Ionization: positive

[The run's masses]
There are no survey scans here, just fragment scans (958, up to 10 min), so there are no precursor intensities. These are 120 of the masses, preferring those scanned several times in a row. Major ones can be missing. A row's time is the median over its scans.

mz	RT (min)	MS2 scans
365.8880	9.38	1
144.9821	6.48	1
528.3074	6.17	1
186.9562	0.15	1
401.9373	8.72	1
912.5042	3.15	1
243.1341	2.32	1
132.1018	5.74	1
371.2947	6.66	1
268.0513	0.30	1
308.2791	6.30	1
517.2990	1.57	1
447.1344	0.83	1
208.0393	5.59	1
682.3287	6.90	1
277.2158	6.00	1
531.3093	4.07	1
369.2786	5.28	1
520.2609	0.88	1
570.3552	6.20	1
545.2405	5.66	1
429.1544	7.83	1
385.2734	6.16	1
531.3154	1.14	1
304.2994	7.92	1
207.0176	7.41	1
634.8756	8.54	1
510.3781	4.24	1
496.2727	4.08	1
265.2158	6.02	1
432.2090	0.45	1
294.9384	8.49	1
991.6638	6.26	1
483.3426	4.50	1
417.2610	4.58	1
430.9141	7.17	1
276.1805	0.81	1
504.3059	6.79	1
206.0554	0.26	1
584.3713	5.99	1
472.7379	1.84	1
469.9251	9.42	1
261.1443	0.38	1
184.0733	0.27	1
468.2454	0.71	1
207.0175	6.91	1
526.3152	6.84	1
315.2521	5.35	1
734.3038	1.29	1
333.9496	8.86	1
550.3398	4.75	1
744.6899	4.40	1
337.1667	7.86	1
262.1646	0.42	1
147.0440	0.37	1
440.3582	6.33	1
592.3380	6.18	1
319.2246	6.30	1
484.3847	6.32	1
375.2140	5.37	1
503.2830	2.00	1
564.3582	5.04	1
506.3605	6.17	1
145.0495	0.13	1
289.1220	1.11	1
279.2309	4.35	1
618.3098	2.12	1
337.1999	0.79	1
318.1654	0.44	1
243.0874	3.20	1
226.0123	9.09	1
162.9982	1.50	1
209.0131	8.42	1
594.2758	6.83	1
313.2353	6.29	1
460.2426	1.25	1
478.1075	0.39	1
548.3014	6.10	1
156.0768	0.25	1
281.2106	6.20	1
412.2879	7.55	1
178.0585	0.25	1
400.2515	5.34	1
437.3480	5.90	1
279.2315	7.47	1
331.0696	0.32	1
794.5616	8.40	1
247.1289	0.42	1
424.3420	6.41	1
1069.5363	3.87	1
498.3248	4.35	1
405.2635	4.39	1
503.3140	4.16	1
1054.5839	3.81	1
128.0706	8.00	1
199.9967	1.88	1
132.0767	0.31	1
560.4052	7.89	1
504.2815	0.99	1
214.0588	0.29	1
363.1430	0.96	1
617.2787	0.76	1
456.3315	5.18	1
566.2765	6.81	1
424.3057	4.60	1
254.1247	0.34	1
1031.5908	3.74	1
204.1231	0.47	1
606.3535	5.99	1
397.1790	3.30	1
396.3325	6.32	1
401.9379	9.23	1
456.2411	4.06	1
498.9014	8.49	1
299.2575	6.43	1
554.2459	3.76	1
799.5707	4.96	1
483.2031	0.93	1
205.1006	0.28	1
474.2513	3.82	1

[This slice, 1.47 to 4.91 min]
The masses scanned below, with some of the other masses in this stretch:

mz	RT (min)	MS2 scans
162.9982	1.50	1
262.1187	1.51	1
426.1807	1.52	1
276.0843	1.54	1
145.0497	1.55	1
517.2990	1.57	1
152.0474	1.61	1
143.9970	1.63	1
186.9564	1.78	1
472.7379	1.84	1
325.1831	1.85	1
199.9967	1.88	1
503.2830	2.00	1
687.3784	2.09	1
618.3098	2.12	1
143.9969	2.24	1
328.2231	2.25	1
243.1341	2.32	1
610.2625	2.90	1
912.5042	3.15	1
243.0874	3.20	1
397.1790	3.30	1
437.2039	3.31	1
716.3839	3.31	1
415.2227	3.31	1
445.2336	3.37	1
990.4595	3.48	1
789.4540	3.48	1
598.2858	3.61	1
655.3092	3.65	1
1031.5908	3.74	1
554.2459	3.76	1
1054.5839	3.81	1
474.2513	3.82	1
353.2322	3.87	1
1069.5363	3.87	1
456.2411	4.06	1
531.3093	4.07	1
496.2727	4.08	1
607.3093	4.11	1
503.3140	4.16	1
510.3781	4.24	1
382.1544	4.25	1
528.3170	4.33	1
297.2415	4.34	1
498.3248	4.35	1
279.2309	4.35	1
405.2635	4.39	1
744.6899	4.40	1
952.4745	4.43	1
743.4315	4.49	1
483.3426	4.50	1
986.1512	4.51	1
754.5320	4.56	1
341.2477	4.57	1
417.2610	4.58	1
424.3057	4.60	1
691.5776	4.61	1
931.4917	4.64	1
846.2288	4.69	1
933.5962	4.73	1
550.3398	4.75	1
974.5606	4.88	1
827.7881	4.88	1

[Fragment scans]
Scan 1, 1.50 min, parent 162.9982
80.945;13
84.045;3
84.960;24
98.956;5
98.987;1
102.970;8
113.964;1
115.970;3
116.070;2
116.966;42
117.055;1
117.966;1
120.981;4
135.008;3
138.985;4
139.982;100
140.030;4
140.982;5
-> Reads as inorganic or metal-containing ion. A better scan would help confirm this.

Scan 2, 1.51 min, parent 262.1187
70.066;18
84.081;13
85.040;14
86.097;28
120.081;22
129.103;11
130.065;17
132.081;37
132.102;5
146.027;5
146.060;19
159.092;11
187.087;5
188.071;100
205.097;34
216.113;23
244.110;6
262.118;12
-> Likely Glycyl-tryptophan, NCC(=O)NC(Cc1c[nH]c2ccccc12)C(=O)O or a close isomer (C13H15N3O3, [M+H]+).
Peaks: 70.066: C4H8N+ loss of C9H8N2O3; 84.081: C5H10N+ loss of C8H6N2O3; 85.040: C3H5N2O+ loss of C10H11NO2; 86.097: C5H12N+ loss of C8H4N2O3; 120.081: C8H10N+ loss of C5H6N2O3; 130.065: C9H8N+ loss of C4H8N2O3; 132.081: C9H10N+ loss of C4H6N2O3; 146.060: C9H8NO+ loss of C4H8N2O2; 159.092: C10H11N2+ loss of C3H5NO3; 187.087: C11H11N2O+ loss of C2H5NO2; 188.071: C11H10NO2+ loss of C2H6N2O; 205.097: C11H13N2O2+ loss of C2H3NO; 216.113: C12H14N3O+ loss of CH2O2; 262.118: C13H16N3O3+ precursor

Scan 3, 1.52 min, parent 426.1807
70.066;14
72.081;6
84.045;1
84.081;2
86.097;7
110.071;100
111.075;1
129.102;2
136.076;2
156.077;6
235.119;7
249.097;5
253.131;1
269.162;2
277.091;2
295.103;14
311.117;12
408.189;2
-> Ion C18H28N5O5S+, likely [M+H]+ of C18H27N5O5S; structure open.
Structure candidates for C18H27N5O5S [M+H]+, most likely first: CSCCC(NC(C)=O)C(=O)NC(Cc1cnc[nH]1)C(=O)N1CCCC1C(=O)O (in silico), p=0.22; none of these, p=0.78
Peaks: 70.066: C4H8N+; 72.081: C4H10N+; 86.097: C5H12N+; 110.071: C5H8N3+; 156.077: C6H10N3O2+; 235.119: C11H15N4O2+ loss of C7H13NO3S; 249.097: C11H13N4O3+ loss of C7H15NO2S; 295.103: C12H15N4O5+ loss of C6H13NS; 311.117: C13H19N4O3S+ loss of C5H9NO2

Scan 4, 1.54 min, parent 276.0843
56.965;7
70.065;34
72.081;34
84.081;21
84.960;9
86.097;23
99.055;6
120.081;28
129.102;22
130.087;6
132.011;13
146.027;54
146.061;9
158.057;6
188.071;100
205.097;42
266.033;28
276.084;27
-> Ion formula probably C12H15NNaO5+. This ion alone may not settle the call.
Peaks: 70.065: C4H8N+; 72.081: C4H10N+; 84.081: C5H10N+ loss of C7H5NaO5; 86.097: C5H12N+ loss of C7H3NaO5; 120.081: C8H10N+ loss of C4H5NaO5; 130.087: C6H12NO2+ loss of C6H3NaO3; 146.061: C9H8NO+ loss of C3H7NaO4; 158.057: C8H9NNaO+ loss of C4H6O4; 188.071: C11H10NO2+; 276.084: C12H15NNaO5+ precursor

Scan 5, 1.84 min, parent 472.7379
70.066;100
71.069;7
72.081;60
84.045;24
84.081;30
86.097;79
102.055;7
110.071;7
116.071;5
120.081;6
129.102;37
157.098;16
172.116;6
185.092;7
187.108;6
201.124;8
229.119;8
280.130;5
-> Low-mass fragments fit 157.098 C7H13N2O2+, 129.102 C6H13N2O+, 120.081 C8H10N+, 116.071 C5H10NO2+, 110.071 C5H8N3+, 102.055 C4H8NO2+, 86.097 C5H12N+, 84.081 C5H10N+, 84.045 C4H6NO+, 72.081 C4H10N+, 70.066 C4H8N+.

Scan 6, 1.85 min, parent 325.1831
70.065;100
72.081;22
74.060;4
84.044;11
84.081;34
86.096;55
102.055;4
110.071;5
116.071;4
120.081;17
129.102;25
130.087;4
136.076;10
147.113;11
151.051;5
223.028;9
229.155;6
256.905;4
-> Low-mass fragments fit 147.113 C6H15N2O2+, 120.081 C8H10N+, 86.096 C5H12N+, 84.081 C5H10N+, 84.044 C4H6NO+, 72.081 C4H10N+, 70.065 C4H8N+.

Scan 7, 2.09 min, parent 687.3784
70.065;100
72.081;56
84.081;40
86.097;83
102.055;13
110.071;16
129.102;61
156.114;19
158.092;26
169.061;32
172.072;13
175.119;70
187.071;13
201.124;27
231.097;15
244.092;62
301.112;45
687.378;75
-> Low-mass fragments fit 169.061 C7H9N2O3+, 158.092 C6H12N3O2+, 129.102 C6H13N2O+, 110.071 C5H8N3+, 102.055 C4H8NO2+, 86.097 C5H12N+, 84.081 C5H10N+, 72.081 C4H10N+, 70.065 C4H8N+.

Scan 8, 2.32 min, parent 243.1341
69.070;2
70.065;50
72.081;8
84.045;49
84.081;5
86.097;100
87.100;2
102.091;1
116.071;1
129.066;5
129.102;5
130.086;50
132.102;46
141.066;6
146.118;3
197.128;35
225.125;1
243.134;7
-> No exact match. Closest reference: Pyroglutamylvaline, CC(C)C(NC(=O)C1CCC(=O)N1)C(=O)O ([M+H]+ 229.1183), shifted by +14.0157 (+CH2). Formula C11H18N2O4, [M+H]+. Reads as one more CH2 (methylated form or homolog). The link is tentative.
Peaks: 69.070: C5H9+ loss of C6H10N2O4; 70.065: C4H8N+ loss of C7H11NO4; 72.081: C4H10N+ loss of C7H9NO4; 84.045: C4H6NO+ loss of C7H13NO3; 84.081: C5H10N+ loss of C6H9NO4; 86.097: C5H12N+ loss of C6H7NO4; 116.071: C5H10NO2+ loss of C6H9NO2; 129.066: C5H9N2O2+ loss of C6H10O2; 130.086: C6H12NO2+ loss of C5H7NO2; 132.102: C6H14NO2+ loss of C5H5NO2; 197.128: C10H17N2O2+ loss of CH2O2; 243.134: C11H19N2O4+ precursor

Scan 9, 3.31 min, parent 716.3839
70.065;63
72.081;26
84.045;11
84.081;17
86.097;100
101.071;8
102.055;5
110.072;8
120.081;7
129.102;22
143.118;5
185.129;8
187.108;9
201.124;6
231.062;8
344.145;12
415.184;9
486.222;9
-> Ion C31H54N7O12+, likely [M+H]+ of C31H53N7O12; structure open.
Peaks: 70.065: C4H8N+; 72.081: C4H10N+; 84.045: C4H6NO+; 84.081: C5H10N+; 86.097: C5H12N+; 101.071: C4H9N2O+; 102.055: C4H8NO2+; 110.072: C5H8N3+; 120.081: C8H10N+; 129.102: C6H13N2O+; 143.118: C7H15N2O+; 185.129: C9H17N2O2+; 187.108: C8H15N2O3+; 201.124: C9H17N2O3+

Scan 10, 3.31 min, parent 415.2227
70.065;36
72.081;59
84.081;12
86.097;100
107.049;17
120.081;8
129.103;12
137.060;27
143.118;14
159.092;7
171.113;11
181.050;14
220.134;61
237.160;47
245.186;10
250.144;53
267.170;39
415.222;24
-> Ion C23H31N2O5+, likely [M+H]+ of C23H30N2O5; structure open.
Structure candidates for C23H30N2O5 [M+H]+, most likely first: COc1cc(CCC(=O)NCCCCNC(=O)CCc2ccc(O)cc2)ccc1O (in silico), p=0.21; none of these, p=0.79
Peaks: 70.065: C4H8N+; 72.081: C4H10N+; 84.081: C5H10N+; 86.097: C5H12N+; 107.049: C7H7O+; 120.081: C8H10N+; 129.103: C6H13N2O+; 137.060: C8H9O2+; 143.118: C7H15N2O+; 159.092: C10H11N2+; 171.113: C8H15N2O2+; 181.050: C9H9O4+; 220.134: C13H18NO2+ loss of C10H13NO3; 237.160: C13H21N2O2+ loss of C10H10O3; 245.186: C12H25N2O3+ loss of C11H6O2; 250.144: C14H20NO3+ loss of C9H11NO2; 267.170: C14H23N2O3+ loss of C9H8O2; 415.222: C23H31N2O5+ precursor

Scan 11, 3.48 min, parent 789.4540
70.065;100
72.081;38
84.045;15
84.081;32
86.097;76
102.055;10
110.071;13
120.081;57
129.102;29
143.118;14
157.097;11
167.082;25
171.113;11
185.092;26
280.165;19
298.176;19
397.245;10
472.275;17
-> Ion C38H61N8O10+, likely [M+H]+ of C38H60N8O10; structure open.
Peaks: 70.065: C4H8N+; 72.081: C4H10N+; 84.045: C4H6NO+; 84.081: C5H10N+; 86.097: C5H12N+; 102.055: C4H8NO2+; 110.071: C5H8N3+; 120.081: C8H10N+; 129.102: C6H13N2O+; 143.118: C7H15N2O+; 157.097: C7H13N2O2+; 167.082: C8H11N2O2+; 171.113: C8H15N2O2+; 185.092: C8H13N2O3+; 280.165: C14H22N3O3+; 298.176: C14H24N3O4+

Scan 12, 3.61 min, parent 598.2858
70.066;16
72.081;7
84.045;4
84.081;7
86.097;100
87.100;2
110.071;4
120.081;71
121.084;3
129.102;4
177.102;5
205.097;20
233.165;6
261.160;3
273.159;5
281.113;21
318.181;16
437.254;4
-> Ion C30H40N5O8+, likely [M+H]+ of C30H39N5O8; structure open. Class: Polypeptides.
Structure candidates for C30H39N5O8 [M+H]+, most likely first: CC(C)CC(NC(=O)CNC(=O)C(N)Cc1ccccc1)C(=O)NC(Cc1ccccc1)C(=O)NC(CC(=O)O)C(=O)O (in silico), p=0.17; none of these, p=0.83
Peaks: 70.066: C4H8N+; 72.081: C4H10N+; 84.081: C5H10N+; 86.097: C5H12N+; 120.081: C8H10N+; 177.102: C10H13N2O+; 205.097: C11H13N2O2+; 233.165: C14H21N2O+; 273.159: C16H21N2O2+; 281.113: C13H17N2O5+; 318.181: C17H24N3O3+

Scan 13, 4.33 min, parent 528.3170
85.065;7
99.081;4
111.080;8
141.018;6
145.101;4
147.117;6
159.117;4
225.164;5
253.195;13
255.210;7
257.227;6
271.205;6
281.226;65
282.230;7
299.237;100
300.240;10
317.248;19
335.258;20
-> Ion C27H46NO9+, likely [M+NH4]+ of C27H42O9; structure open.
Peaks: 85.065: C5H9O+; 111.080: C7H11O+; 141.018: C6H5O4+; 147.117: C11H15+; 159.117: C12H15+; 225.164: C17H21+; 253.195: C19H25+; 255.210: C19H27+; 257.227: C19H29+; 271.205: C19H27O+; 281.226: C21H29+; 299.237: C21H31O+; 317.248: C21H33O2+; 335.258: C21H35O3+ loss of C6H11NO6

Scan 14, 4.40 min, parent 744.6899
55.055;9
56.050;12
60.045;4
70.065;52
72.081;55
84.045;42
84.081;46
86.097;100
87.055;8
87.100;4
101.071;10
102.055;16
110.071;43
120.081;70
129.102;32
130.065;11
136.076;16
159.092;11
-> Low-mass fragments fit 159.092 C10H11N2+, 130.065 C9H8N+, 129.102 C6H13N2O+, 120.081 C8H10N+, 110.071 C5H8N3+, 102.055 C4H8NO2+, 101.071 C4H9N2O+, 87.055 C3H7N2O+, 86.097 C5H12N+, 84.081 C5H10N+, 84.045 C4H6NO+, 72.081 C4H10N+, 70.065 C4H8N+, 56.050 C3H6N+, 55.055 C4H7+.

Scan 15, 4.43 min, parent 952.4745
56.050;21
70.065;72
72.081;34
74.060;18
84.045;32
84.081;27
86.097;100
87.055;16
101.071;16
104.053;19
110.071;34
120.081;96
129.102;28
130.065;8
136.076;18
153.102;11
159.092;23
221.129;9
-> Low-mass fragments fit 159.092 C10H11N2+, 153.102 C8H13N2O+, 136.076 C8H10NO+, 130.065 C9H8N+, 129.102 C6H13N2O+, 120.081 C8H10N+, 110.071 C5H8N3+, 101.071 C4H9N2O+, 87.055 C3H7N2O+, 86.097 C5H12N+, 84.081 C5H10N+, 84.045 C4H6NO+, 74.060 C3H8NO+, 72.081 C4H10N+, 70.065 C4H8N+, 56.050 C3H6N+.

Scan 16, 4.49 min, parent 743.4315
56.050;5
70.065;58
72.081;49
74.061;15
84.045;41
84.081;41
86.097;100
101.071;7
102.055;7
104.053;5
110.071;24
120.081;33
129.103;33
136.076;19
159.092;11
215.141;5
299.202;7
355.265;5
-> Low-mass fragments fit 159.092 C10H11N2+, 136.076 C8H10NO+, 129.103 C6H13N2O+, 120.081 C8H10N+, 110.071 C5H8N3+, 102.055 C4H8NO2+, 101.071 C4H9N2O+, 86.097 C5H12N+, 84.081 C5H10N+, 84.045 C4H6NO+, 74.061 C3H8NO+, 72.081 C4H10N+, 70.065 C4H8N+.

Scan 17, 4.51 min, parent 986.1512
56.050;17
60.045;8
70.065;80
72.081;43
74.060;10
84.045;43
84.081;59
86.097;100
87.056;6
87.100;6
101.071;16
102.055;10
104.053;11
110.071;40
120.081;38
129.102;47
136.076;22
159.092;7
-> Low-mass fragments fit 159.092 C10H11N2+, 136.076 C8H10NO+, 129.102 C6H13N2O+, 120.081 C8H10N+, 110.071 C5H8N3+, 102.055 C4H8NO2+, 101.071 C4H9N2O+, 87.056 C3H7N2O+, 86.097 C5H12N+, 84.081 C5H10N+, 84.045 C4H6NO+, 74.060 C3H8NO+, 72.081 C4H10N+, 70.065 C4H8N+, 60.045 C2H6NO+, 56.050 C3H6N+.

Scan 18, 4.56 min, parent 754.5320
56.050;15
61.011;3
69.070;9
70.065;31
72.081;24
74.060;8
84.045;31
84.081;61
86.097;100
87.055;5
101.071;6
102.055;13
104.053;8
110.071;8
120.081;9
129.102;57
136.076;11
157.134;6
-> Low-mass fragments fit 157.134 C8H17N2O+, 136.076 C8H10NO+, 129.102 C6H13N2O+, 120.081 C8H10N+, 110.071 C5H8N3+, 102.055 C4H8NO2+, 101.071 C4H9N2O+, 86.097 C5H12N+, 84.081 C5H10N+, 84.045 C4H6NO+, 74.060 C3H8NO+, 72.081 C4H10N+, 70.065 C4H8N+, 69.070 C5H9+, 56.050 C3H6N+. Candidate ion formulas, none certain: C39H72N5O9+ 0.33.

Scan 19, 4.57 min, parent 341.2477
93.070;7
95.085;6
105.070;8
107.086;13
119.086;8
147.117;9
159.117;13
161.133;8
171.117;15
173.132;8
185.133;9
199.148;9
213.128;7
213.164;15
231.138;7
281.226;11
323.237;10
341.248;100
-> The ion is C23H33O2+.
Peaks: 93.070: C7H9+; 95.085: C7H11+; 105.070: C8H9+; 107.086: C8H11+; 119.086: C9H11+; 147.117: C11H15+ loss of C12H18O2; 159.117: C12H15+ loss of C11H18O2; 161.133: C12H17+ loss of C11H16O2; 171.117: C13H15+ loss of C10H18O2; 173.132: C13H17+ loss of C10H16O2; 185.133: C14H17+ loss of C9H16O2; 199.148: C15H19+ loss of C8H14O2; 213.128: C15H17O+ loss of C8H16O; 213.164: C16H21+ loss of C7H12O2; 231.138: C15H19O2+ loss of C8H14; 281.226: C21H29+ loss of C2H4O2; 323.237: C23H31O+ loss of H2O; 341.248: C23H33O2+ precursor

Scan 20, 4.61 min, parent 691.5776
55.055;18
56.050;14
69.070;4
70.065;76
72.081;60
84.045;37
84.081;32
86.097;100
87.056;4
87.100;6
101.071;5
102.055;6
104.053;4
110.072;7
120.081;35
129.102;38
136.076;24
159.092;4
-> Candidate ion formulas, none certain: C45H75N2O3+ 0.68. Top candidate: [M+H]+ of C45H74N2O3. Under C45H75N2O3+: peaks explained: 136.076 C8H10NO+, 129.102 C6H13N2O+, 120.081 C8H10N+, 102.055 C4H8NO2+, 101.071 C4H9N2O+, 87.056 C3H7N2O+, 86.097 C5H12N+, 84.081 C5H10N+, 84.045 C4H6NO+, 72.081 C4H10N+, 70.065 C4H8N+, 69.070 C5H9+, 56.050 C3H6N+, 55.055 C4H7+.

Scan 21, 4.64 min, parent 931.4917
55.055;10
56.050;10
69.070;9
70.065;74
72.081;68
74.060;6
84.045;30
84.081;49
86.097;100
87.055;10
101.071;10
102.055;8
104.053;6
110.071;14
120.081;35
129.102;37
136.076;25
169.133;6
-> Low-mass fragments fit 136.076 C8H10NO+, 129.102 C6H13N2O+, 120.081 C8H10N+, 110.071 C5H8N3+, 102.055 C4H8NO2+, 101.071 C4H9N2O+, 87.055 C3H7N2O+, 86.097 C5H12N+, 84.081 C5H10N+, 84.045 C4H6NO+, 74.060 C3H8NO+, 72.081 C4H10N+, 70.065 C4H8N+, 69.070 C5H9+, 56.050 C3H6N+, 55.055 C4H7+.

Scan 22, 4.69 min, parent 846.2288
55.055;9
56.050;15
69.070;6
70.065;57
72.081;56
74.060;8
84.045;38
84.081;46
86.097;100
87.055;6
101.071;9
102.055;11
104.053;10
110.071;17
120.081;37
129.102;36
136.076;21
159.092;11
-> Low-mass fragments fit 159.092 C10H11N2+, 136.076 C8H10NO+, 129.102 C6H13N2O+, 120.081 C8H10N+, 110.071 C5H8N3+, 102.055 C4H8NO2+, 101.071 C4H9N2O+, 87.055 C3H7N2O+, 86.097 C5H12N+, 84.081 C5H10N+, 84.045 C4H6NO+, 74.060 C3H8NO+, 72.081 C4H10N+, 70.065 C4H8N+, 69.070 C5H9+, 56.050 C3H6N+, 55.055 C4H7+.

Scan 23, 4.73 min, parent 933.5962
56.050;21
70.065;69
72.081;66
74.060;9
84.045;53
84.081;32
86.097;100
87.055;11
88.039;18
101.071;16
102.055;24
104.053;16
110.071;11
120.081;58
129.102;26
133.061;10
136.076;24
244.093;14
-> Low-mass fragments fit 136.076 C8H10NO+, 129.102 C6H13N2O+, 120.081 C8H10N+, 110.071 C5H8N3+, 102.055 C4H8NO2+, 101.071 C4H9N2O+, 88.039 C3H6NO2+, 87.055 C3H7N2O+, 86.097 C5H12N+, 84.081 C5H10N+, 84.045 C4H6NO+, 74.060 C3H8NO+, 72.081 C4H10N+, 70.065 C4H8N+, 56.050 C3H6N+.

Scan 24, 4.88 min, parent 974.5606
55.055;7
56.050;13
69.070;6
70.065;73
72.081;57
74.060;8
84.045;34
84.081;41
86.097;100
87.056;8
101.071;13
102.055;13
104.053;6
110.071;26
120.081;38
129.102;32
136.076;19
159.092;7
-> Low-mass fragments fit 159.092 C10H11N2+, 136.076 C8H10NO+, 129.102 C6H13N2O+, 120.081 C8H10N+, 110.071 C5H8N3+, 102.055 C4H8NO2+, 101.071 C4H9N2O+, 87.056 C3H7N2O+, 86.097 C5H12N+, 84.081 C5H10N+, 84.045 C4H6NO+, 74.060 C3H8NO+, 72.081 C4H10N+, 70.065 C4H8N+, 69.070 C5H9+, 56.050 C3H6N+, 55.055 C4H7+.

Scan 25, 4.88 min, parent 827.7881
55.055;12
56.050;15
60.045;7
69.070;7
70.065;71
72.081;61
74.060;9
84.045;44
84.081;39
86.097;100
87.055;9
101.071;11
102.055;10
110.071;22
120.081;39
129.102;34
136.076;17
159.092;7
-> Low-mass fragments fit 159.092 C10H11N2+, 136.076 C8H10NO+, 129.102 C6H13N2O+, 120.081 C8H10N+, 110.071 C5H8N3+, 102.055 C4H8NO2+, 101.071 C4H9N2O+, 87.055 C3H7N2O+, 86.097 C5H12N+, 84.081 C5H10N+, 84.045 C4H6NO+, 74.060 C3H8NO+, 72.081 C4H10N+, 70.065 C4H8N+, 69.070 C5H9+, 60.045 C2H6NO+, 56.050 C3H6N+, 55.055 C4H7+.

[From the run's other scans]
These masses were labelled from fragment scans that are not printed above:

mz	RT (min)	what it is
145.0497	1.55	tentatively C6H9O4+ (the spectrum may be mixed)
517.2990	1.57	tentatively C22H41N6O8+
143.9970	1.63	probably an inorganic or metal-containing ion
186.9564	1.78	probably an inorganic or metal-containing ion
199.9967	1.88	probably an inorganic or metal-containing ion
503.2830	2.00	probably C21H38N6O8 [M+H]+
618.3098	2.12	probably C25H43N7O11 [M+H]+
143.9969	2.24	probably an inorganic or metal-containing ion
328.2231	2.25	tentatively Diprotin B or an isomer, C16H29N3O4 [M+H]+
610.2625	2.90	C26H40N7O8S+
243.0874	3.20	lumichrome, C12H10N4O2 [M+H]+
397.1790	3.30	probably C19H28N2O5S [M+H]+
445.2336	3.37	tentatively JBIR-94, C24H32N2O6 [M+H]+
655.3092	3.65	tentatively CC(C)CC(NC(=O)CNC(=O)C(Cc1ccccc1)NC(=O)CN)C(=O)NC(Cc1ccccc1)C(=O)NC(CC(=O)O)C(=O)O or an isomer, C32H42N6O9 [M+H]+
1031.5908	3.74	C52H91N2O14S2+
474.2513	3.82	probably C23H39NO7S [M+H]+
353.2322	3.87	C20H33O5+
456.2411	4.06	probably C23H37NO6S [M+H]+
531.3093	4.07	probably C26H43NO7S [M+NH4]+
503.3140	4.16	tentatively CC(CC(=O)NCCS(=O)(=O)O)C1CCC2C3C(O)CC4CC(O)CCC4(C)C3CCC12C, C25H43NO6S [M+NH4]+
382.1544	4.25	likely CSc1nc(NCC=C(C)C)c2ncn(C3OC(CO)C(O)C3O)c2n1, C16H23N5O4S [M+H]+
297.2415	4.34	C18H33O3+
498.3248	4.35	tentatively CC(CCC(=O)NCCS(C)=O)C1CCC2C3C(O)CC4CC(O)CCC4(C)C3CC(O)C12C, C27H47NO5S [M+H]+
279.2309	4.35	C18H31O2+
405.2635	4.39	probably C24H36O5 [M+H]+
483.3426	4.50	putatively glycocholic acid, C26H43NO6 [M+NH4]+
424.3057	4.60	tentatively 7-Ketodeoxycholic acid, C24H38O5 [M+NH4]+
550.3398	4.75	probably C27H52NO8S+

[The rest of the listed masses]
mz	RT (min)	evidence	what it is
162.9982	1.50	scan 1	probably an inorganic or metal-containing ion
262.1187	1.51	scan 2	likely Glycyl-tryptophan or an isomer, C13H15N3O3 [M+H]+
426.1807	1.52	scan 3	probably C18H27N5O5S [M+H]+
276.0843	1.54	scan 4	tentatively C12H15NNaO5+
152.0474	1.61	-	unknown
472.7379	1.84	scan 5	unknown
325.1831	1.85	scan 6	unknown
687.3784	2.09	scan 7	unknown
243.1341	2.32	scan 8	probably C11H18N2O4 [M+H]+
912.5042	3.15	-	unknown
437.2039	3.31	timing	probably [M+Na]+ of the molecule that gives 415.2227 (C23H30N2O5)
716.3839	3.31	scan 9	probably C31H53N7O12 [M+H]+
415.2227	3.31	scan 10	probably C23H30N2O5 [M+H]+
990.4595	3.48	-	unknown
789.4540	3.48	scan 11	probably C38H60N8O10 [M+H]+
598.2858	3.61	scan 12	probably C30H39N5O8 [M+H]+
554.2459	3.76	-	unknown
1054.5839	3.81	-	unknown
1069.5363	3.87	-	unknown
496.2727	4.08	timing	probably [M+H-H2O]+ of the molecule that gives 531.3093 (C26H43NO7S)
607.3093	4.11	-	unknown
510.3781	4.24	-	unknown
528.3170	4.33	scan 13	probably C27H42O9 [M+NH4]+
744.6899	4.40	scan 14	unknown
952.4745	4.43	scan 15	unknown
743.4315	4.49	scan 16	unknown
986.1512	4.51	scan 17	unknown
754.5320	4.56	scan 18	unknown
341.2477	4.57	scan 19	C23H33O2+
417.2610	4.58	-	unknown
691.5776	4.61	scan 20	unknown
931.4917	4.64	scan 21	unknown
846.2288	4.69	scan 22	unknown
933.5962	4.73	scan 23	unknown
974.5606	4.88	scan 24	unknown
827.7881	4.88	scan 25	unknown

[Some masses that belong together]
- At 3.31 min, 2 masses probably come from one molecule, C23H30N2O5: 415.2227 [M+H]+ and 437.2039 [M+Na]+.
- At 4.07 min, 2 masses probably come from one molecule, C26H43NO7S: 531.3093 [M+NH4]+ and 496.2727 [M+H-H2O]+.